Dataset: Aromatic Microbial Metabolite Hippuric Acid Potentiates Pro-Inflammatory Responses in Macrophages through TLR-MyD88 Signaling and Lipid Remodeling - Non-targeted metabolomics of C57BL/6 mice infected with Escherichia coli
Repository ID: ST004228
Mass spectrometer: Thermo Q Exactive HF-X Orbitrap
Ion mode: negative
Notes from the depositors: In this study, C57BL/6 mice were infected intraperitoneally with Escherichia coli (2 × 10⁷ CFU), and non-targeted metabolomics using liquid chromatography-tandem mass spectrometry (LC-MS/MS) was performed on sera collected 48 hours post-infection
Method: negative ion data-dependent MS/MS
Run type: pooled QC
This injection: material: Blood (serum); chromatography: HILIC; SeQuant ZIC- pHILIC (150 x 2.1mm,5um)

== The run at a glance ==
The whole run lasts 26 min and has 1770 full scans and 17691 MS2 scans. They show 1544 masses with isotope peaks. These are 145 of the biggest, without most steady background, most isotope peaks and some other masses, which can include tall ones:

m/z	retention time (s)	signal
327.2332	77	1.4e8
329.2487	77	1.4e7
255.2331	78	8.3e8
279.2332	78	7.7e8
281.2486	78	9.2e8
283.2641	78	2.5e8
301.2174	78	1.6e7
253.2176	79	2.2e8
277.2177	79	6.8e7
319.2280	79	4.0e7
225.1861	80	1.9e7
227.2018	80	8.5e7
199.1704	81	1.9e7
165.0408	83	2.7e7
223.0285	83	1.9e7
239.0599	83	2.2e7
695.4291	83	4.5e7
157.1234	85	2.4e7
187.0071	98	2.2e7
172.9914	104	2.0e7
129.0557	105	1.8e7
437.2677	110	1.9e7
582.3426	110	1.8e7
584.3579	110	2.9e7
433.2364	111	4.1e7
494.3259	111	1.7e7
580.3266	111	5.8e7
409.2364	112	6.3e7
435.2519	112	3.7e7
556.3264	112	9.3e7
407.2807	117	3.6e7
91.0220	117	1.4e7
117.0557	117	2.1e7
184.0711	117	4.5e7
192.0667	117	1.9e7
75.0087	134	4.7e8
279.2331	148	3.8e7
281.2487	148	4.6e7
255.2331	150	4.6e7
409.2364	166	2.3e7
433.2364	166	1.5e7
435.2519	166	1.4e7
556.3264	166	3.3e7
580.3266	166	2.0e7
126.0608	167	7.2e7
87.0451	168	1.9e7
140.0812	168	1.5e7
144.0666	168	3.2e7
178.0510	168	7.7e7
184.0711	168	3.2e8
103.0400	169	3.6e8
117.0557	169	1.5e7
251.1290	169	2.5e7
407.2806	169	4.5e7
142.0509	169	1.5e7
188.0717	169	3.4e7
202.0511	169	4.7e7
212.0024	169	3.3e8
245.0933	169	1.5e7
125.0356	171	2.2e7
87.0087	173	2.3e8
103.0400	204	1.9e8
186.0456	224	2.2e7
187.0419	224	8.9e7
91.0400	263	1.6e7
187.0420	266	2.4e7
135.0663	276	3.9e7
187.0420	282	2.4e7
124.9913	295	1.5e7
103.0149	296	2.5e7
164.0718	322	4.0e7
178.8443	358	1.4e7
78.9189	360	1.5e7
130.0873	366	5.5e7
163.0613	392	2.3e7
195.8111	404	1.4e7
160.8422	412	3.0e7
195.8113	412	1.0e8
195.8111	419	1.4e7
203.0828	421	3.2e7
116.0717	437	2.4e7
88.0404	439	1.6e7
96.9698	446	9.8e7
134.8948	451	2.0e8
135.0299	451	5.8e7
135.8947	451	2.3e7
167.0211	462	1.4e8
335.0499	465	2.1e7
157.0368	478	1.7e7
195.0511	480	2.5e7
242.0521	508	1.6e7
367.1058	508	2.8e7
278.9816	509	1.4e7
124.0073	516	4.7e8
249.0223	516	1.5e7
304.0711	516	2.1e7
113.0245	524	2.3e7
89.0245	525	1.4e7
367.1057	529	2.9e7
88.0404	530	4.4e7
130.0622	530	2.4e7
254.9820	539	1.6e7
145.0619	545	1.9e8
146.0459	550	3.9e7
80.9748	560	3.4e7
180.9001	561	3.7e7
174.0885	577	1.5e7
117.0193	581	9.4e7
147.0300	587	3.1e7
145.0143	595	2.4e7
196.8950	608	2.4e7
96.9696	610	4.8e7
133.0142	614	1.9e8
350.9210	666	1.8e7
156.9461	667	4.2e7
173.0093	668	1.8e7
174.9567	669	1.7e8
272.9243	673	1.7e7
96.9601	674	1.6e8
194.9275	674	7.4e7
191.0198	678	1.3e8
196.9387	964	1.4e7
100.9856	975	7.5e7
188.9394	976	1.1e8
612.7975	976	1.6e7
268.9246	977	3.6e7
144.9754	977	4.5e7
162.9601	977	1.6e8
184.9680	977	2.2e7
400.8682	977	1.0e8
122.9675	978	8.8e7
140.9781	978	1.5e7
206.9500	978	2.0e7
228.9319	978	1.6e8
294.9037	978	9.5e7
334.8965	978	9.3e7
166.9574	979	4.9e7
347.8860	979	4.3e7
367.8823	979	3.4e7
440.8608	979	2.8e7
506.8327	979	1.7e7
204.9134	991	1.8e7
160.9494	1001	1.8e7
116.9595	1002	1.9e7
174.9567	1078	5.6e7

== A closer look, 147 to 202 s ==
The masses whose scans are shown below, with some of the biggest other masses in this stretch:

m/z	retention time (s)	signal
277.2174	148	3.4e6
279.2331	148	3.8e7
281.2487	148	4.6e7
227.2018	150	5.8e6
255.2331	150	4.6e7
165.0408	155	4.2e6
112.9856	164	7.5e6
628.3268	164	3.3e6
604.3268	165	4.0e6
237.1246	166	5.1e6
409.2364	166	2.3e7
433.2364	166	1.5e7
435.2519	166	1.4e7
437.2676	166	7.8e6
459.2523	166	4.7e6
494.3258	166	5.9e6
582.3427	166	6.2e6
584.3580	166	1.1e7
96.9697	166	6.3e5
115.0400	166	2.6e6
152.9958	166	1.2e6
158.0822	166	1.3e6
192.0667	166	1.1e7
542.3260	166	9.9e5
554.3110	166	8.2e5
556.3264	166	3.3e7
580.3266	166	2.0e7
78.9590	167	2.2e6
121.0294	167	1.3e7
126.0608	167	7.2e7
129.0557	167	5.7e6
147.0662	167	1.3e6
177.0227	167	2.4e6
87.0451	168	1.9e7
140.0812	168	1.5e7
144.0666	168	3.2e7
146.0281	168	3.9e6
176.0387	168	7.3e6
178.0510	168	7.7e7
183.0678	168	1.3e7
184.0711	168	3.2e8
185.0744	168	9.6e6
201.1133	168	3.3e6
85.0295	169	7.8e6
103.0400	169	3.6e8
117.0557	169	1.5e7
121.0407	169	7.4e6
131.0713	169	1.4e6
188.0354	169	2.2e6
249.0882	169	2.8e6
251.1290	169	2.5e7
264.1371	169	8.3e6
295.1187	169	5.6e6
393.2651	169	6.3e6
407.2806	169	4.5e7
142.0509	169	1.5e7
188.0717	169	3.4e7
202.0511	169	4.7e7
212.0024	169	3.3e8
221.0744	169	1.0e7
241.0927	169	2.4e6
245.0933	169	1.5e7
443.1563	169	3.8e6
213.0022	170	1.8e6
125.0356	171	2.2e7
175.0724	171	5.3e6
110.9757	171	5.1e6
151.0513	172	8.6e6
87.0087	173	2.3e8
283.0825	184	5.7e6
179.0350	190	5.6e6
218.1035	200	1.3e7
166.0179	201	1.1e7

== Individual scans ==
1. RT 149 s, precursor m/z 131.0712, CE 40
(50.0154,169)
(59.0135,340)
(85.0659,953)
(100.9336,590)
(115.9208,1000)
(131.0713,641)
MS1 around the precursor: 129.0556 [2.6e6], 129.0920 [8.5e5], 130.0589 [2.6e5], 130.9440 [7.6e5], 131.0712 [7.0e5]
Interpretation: Best ion formula, uncertain: C6H11O3-. The spectrum may be mixed.

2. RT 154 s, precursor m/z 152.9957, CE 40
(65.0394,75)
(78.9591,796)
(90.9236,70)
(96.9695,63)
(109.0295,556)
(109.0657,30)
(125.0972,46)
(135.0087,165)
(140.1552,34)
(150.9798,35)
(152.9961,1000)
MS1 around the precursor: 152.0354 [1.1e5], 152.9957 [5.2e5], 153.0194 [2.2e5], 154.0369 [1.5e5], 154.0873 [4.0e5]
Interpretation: Ion formula C3H6O5P-; adduct and structure open. Possibly formed in the source.
Peaks:
  78.9591 = O3P-
  96.9695 = H2O4P-
  152.9961 = precursor

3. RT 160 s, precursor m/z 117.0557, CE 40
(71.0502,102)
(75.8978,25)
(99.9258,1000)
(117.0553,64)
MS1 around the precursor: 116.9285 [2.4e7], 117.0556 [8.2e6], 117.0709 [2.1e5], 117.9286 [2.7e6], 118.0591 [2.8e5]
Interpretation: Best ion formula, uncertain: C5H9O3-. The spectrum may be mixed.

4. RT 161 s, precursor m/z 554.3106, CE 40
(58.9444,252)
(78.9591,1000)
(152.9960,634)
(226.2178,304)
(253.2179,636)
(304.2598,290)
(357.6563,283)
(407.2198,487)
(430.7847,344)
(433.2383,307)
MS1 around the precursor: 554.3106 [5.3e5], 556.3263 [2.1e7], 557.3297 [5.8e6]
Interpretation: Best ion formula, uncertain: C25H49NO10P-.
Peaks:
  78.9591 = O3P-
  152.9960 = C3H6O5P-
  226.2178 = C14H28NO-
  253.2179 = C16H29O2-
  407.2198 = C19H36O7P-
  433.2383 = C24H36NO4P-•
Structure candidates for C24H48NO8P [M+HCOO]-, most likely first:
  CCCCCCCCCCCCC(=O)OCC(O)COP(=O)(O)OCCNC(=O)CCCCC, p=0.14
  CCCCCCCCCCCCCCCC(=O)NCCOP(=O)(O)OCC(O)COC(=O)CC, p=0.05
  none of these, p=0.81

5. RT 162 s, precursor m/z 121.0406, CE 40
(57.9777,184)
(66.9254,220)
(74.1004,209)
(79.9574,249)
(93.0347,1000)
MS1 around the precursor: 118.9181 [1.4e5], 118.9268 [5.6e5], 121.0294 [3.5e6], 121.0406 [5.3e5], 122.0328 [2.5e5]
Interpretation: Likely formula C6H6N2O ([M-H]-, ion C6H5N2O-). The spectrum may be mixed.

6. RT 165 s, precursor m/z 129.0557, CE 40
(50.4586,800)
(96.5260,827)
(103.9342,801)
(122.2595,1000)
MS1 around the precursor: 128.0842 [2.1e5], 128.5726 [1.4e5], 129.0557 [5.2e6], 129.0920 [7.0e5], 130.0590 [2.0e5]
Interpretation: Best ion formula, uncertain: C6H9O3-. A better scan would help confirm this. Some main peaks are unassigned, so the spectrum may be mixed.

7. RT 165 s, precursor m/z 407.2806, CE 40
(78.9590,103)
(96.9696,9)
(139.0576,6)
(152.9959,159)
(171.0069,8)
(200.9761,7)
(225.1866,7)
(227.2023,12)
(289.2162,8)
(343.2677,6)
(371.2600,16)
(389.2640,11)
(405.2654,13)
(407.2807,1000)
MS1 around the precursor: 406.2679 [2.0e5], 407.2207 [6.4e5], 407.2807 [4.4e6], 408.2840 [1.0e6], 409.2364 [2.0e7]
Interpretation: Best ion formula, uncertain: C24H39O5-.

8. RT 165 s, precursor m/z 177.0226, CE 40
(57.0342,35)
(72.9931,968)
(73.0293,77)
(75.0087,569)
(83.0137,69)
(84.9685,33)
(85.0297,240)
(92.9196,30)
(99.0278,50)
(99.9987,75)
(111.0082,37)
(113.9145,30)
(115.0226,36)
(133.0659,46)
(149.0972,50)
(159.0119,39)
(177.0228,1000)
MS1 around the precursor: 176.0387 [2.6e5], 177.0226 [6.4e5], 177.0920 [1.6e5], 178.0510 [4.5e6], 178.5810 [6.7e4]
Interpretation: Tentatively 2,3-dihydroxy-5-methylthio-4-pentenoic acid, CSC=CC(O)C(O)C(=O)O (C6H10O4S, [M-H]-).
Peaks:
  72.9931 = C2HO3-
  73.0293 = C3H5O2-
  75.0087 = C2H3O3-
  83.0137 = C4H3O2-
  85.0297 = C4H5O2-
  99.0278 = C5H7S-
  177.0228 = precursor
Structure candidates for C6H10O4S [M-H]-, most likely first:
  2,3-dihydroxy-5-methylthio-4-pentenoic acid, CSC=CC(O)C(O)C(=O)O, p=0.55
  3-hydroxy-5-methylsulfanyloxolane-2-carboxylic acid, CSC1CC(O)C(C(=O)O)O1, p=0.04
  none of these, p=0.41

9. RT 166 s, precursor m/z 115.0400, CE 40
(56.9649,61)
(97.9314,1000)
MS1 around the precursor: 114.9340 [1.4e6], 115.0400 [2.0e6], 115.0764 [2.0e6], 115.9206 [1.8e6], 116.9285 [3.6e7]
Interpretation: Ion formula C5H7O3-; adduct and structure open. A better scan would help confirm this. The spectrum may be mixed.

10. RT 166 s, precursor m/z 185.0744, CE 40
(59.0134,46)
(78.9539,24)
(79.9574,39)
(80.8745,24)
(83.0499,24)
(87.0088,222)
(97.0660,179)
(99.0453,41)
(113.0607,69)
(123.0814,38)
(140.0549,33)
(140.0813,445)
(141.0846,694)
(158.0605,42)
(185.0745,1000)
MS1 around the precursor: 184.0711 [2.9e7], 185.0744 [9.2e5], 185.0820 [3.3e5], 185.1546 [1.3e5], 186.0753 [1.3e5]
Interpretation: Losses from the precursor: CO2 to 141.0846. No confident formula. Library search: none.

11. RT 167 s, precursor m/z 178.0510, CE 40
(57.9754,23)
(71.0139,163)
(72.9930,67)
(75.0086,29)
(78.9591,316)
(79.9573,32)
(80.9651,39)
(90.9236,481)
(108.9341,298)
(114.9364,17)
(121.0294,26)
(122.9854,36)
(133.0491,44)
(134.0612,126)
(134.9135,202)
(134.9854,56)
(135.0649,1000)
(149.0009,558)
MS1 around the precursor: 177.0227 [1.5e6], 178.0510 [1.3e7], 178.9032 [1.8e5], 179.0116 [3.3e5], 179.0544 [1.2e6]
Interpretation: Ion formula C9H8NO3-; adduct and structure open. A better scan would help confirm this. Some main peaks are unassigned, so the spectrum may be mixed.

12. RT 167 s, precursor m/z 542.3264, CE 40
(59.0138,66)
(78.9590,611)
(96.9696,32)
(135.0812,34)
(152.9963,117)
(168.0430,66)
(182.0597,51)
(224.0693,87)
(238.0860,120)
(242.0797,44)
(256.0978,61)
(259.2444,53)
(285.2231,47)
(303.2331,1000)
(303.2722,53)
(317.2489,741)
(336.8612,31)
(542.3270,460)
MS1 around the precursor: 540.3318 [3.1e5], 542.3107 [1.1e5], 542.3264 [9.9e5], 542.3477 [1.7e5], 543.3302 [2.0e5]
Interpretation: Likely formula C28H50NO7P ([M-H]-, ion C28H49NO7P-). Class: Glycerophospholipids.
Peaks:
  59.0138 = C2H3O2-
  78.9590 = O3P-
  152.9963 = C3H6O5P-
  168.0430 = C4H11NO4P-
  182.0597 = C5H13NO4P-
  224.0693 = C7H15NO5P-
  238.0860 = C8H17NO5P-
  242.0797 = C7H17NO6P-
  256.0978 = C15H14NO3-
  285.2231 = C20H29O-
  303.2331 = C20H31O2-
  317.2489 = C21H33O2-
  542.3270 = precursor

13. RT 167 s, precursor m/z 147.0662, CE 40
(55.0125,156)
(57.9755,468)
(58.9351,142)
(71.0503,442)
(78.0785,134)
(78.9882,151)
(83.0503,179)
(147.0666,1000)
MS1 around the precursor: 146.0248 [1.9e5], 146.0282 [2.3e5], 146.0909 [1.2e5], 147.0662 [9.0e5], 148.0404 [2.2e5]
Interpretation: Ion formula C6H11O4-; adduct and structure open.

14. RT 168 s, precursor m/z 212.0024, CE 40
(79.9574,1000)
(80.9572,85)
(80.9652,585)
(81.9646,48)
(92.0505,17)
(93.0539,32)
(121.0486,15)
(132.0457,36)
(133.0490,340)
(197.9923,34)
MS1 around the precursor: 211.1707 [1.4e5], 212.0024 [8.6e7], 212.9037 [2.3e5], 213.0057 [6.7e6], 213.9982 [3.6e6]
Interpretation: Likely inorganic or metal-containing ion.

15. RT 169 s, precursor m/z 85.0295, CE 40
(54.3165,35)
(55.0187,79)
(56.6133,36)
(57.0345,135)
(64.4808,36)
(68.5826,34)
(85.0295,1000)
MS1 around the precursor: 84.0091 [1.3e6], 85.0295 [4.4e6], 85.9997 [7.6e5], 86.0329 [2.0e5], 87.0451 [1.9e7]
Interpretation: Likely formula C4H6O2 ([M-H]-, ion C4H5O2-).
Peaks:
  55.0187 = C3H3O-
  57.0345 = C3H5O-
  85.0295 = precursor
Structure candidates for C4H6O2 [M-H]-, most likely first:
  Methacrylic acid, C=C(C)C(=O)O, p=0.16
  Crotonic acid, CC=CC(=O)O, p=0.14
  none of these, p=0.70

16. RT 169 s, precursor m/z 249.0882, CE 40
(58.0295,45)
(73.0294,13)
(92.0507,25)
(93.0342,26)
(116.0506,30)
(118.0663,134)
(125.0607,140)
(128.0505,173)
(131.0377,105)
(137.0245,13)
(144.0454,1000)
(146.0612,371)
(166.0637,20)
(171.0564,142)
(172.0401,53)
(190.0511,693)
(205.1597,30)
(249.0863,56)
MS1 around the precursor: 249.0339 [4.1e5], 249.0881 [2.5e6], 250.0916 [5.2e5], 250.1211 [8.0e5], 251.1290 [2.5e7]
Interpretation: [M-H]- of C12H14N2O4, probably 2-acetamido-4-(2-aminophenyl)-4-oxobutanoic acid, CC(=O)NC(CC(=O)c1ccccc1N)C(=O)O. Class: Organooxygen compounds.
Peaks:
  58.0295 = C2H4NO-
  118.0663 = C8H8N-
  125.0607 = C7H9O2-
  128.0505 = C9H6N-
  131.0377 = C8H5NO-•
  144.0454 = C9H6NO-
  146.0612 = C9H8NO-
  171.0564 = C10H7N2O-
  172.0401 = C10H6NO2-
  190.0511 = C10H8NO3- from *C(CC(=O)c1ccccc1N)C(=O)O
  249.0863 = precursor
Structure candidates for C12H14N2O4 [M-H]-, most likely first:
  2-acetamido-4-(2-aminophenyl)-4-oxobutanoic acid, CC(=O)NC(CC(=O)c1ccccc1N)C(=O)O, p=0.83
  none of these, p=0.17

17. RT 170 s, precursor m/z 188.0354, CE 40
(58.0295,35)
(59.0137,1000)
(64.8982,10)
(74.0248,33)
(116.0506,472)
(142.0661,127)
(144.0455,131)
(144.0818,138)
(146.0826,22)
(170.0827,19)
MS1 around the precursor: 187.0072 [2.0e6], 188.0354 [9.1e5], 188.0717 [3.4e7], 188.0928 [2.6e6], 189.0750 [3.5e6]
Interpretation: Likely formula C10H7NO3 ([M-H]-, ion C10H6NO3-). The spectrum may be mixed.

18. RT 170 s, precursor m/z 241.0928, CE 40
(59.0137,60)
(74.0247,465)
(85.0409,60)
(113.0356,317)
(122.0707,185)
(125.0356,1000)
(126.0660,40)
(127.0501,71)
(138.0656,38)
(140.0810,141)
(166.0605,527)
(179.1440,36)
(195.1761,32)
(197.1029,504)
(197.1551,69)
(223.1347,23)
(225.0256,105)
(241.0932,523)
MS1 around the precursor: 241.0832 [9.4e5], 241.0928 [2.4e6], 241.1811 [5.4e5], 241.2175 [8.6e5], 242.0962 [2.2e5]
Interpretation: Losses from the precursor: CO2 to 197.1029, C2H5NO2 to 166.0605. No confident formula. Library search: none.

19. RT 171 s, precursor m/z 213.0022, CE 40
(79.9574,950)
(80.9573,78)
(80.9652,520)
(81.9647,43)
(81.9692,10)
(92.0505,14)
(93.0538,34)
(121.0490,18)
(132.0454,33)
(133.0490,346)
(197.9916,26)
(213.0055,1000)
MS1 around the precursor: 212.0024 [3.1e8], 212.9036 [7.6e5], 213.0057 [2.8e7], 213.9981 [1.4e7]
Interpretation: Likely inorganic or metal-containing ion. The spectrum may be mixed.

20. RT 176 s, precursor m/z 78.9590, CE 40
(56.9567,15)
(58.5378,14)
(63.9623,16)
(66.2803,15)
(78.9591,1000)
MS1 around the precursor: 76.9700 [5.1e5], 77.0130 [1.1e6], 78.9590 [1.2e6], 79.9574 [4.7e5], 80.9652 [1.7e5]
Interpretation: Ion formula O3P-; adduct and structure open. Possibly formed in the source.

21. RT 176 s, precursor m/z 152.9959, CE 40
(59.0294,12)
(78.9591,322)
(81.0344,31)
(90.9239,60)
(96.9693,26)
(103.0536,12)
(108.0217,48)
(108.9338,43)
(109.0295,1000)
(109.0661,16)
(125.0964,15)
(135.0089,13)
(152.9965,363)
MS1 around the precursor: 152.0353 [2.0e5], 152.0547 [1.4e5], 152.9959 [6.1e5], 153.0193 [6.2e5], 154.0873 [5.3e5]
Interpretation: Appears at about the same time as scan 12, whose fragments include this mass, so it may be a piece formed before the scan. Going by this scan only: Ion formula C3H6O5P-; adduct and structure open. Possibly formed in the source. The spectrum may be mixed.

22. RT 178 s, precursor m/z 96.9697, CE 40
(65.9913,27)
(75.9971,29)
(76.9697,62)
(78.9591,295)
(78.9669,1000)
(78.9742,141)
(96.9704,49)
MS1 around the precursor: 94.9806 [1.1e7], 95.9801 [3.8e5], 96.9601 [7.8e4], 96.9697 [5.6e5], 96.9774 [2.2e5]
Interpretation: Likely inorganic or metal-containing ion.

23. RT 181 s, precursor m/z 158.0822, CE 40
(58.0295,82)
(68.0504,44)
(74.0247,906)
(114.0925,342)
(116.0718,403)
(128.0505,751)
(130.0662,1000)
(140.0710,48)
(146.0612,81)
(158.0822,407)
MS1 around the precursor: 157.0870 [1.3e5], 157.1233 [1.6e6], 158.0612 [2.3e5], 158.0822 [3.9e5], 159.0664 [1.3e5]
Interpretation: Likely formula C7H13NO3 ([M-H]-, ion C7H12NO3-).

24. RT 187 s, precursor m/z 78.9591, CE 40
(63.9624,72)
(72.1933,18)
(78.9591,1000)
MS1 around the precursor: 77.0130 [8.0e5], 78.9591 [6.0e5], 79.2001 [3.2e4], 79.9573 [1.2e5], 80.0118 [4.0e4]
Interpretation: Ion formula O3P-; adduct and structure open. Possibly formed in the source.

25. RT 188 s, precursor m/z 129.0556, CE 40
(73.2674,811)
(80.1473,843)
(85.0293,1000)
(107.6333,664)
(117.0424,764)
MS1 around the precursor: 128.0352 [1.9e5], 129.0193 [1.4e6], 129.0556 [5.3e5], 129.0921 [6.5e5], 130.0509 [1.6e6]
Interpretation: Best ion formula, uncertain: C6H9O3-. A better scan would help confirm this. The spectrum may be mixed.

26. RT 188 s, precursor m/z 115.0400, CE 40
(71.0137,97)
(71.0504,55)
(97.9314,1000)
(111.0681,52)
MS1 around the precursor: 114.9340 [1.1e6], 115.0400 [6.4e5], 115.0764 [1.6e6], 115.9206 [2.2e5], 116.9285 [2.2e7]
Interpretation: Likely formula C5H8O3 ([M-H]-, ion C5H7O3-). The spectrum may be mixed.

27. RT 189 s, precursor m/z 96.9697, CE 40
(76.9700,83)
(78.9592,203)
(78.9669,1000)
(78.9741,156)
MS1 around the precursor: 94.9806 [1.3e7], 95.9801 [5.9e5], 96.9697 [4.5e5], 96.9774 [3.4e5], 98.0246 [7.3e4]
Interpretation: Likely inorganic or metal-containing ion. The spectrum may be mixed.

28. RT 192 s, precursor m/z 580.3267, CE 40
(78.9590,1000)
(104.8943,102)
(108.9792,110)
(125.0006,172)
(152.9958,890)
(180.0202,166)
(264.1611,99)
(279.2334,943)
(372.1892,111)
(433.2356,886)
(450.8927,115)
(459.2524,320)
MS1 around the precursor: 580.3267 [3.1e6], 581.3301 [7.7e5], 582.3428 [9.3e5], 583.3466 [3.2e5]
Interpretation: Candidate ion formulas, none certain: C27H51NO10P-, score 0.86. If C27H51NO10P-: fragment formulas: 459.2524 C23H40O7P-, 433.2356 C21H38O7P-, 279.2334 C18H31O2-, 264.1611 C15H22NO3-, 152.9958 C3H6O5P-, 125.0006 C2H6O4P-, 78.9590 O3P-. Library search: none.

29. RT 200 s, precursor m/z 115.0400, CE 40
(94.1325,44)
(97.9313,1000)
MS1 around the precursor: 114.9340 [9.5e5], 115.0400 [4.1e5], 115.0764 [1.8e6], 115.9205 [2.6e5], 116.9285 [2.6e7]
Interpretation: Ion formula C5H7O3-; adduct and structure open. A better scan would help confirm this. The spectrum may be mixed.

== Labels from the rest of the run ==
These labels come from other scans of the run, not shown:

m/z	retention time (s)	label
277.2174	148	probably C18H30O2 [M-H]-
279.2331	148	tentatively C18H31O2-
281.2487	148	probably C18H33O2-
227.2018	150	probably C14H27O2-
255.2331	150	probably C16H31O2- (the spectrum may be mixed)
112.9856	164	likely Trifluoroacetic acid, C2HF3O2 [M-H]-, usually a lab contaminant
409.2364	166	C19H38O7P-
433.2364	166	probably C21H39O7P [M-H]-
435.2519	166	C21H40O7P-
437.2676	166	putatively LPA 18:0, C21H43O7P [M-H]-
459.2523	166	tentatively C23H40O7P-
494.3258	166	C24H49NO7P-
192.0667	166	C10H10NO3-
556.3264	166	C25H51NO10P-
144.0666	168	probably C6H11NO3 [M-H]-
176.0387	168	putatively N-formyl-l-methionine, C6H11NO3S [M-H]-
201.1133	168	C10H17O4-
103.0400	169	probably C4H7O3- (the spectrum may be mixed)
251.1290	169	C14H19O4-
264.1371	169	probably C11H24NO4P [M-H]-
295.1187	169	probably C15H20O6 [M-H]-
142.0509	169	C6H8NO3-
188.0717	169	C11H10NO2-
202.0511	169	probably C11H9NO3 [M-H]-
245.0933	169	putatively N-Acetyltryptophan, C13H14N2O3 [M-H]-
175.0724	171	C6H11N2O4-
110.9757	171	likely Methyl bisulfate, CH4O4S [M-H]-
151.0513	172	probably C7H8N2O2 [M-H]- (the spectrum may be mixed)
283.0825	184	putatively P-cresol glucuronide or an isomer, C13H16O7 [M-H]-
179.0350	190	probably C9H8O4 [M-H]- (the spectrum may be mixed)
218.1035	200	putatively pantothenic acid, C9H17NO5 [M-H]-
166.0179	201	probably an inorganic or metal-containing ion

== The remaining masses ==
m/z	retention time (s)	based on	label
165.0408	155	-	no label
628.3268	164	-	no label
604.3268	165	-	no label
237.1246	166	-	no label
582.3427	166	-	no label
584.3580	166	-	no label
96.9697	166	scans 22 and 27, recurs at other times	probably an inorganic or metal-containing ion (perhaps background, or a peak's tail)
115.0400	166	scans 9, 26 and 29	probably C5H8O3 [M-H]- (the spectrum may be mixed)
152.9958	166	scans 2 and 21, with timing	C3H6O5P-, probably an in-source fragment of the molecule that gives 542.3260 (C28H50NO7P)
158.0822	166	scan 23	probably C7H13NO3 [M-H]-
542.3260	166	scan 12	probably C28H50NO7P [M-H]-
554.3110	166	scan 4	tentatively C25H49NO10P-
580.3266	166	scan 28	no label
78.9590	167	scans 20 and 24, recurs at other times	probably O3P- (perhaps background, or a peak's tail)
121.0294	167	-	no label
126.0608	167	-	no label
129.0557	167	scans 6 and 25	tentatively C6H9O3- (the spectrum may be mixed)
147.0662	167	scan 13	probably C6H11O4-
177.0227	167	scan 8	tentatively 2,3-dihydroxy-5-methylthio-4-pentenoic acid, C6H10O4S [M-H]-
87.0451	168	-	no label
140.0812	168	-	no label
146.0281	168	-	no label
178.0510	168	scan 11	probably C9H8NO3- (the spectrum may be mixed)
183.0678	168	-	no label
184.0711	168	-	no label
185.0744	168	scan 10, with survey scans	probably an isotope peak of 184.0711
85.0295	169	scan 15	probably C4H6O2 [M-H]-
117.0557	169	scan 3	tentatively C5H9O3- (the spectrum may be mixed)
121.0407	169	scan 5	probably C6H6N2O [M-H]- (the spectrum may be mixed)
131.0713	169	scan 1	tentatively C6H11O3- (the spectrum may be mixed)
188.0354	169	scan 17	probably C10H7NO3 [M-H]- (the spectrum may be mixed)
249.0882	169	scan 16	likely 2-acetamido-4-(2-aminophenyl)-4-oxobutanoic acid, C12H14N2O4 [M-H]-
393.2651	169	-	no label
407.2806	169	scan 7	tentatively C24H39O5-
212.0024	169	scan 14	probably an inorganic or metal-containing ion
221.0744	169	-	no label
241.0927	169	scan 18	no label
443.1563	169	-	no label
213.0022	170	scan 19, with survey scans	probably an isotope peak of 212.0024
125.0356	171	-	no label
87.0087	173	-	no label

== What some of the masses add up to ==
- At 166 s, 2 masses probably come from one molecule, C28H50NO7P: 542.3260 [M-H]- and 152.9958 fragment.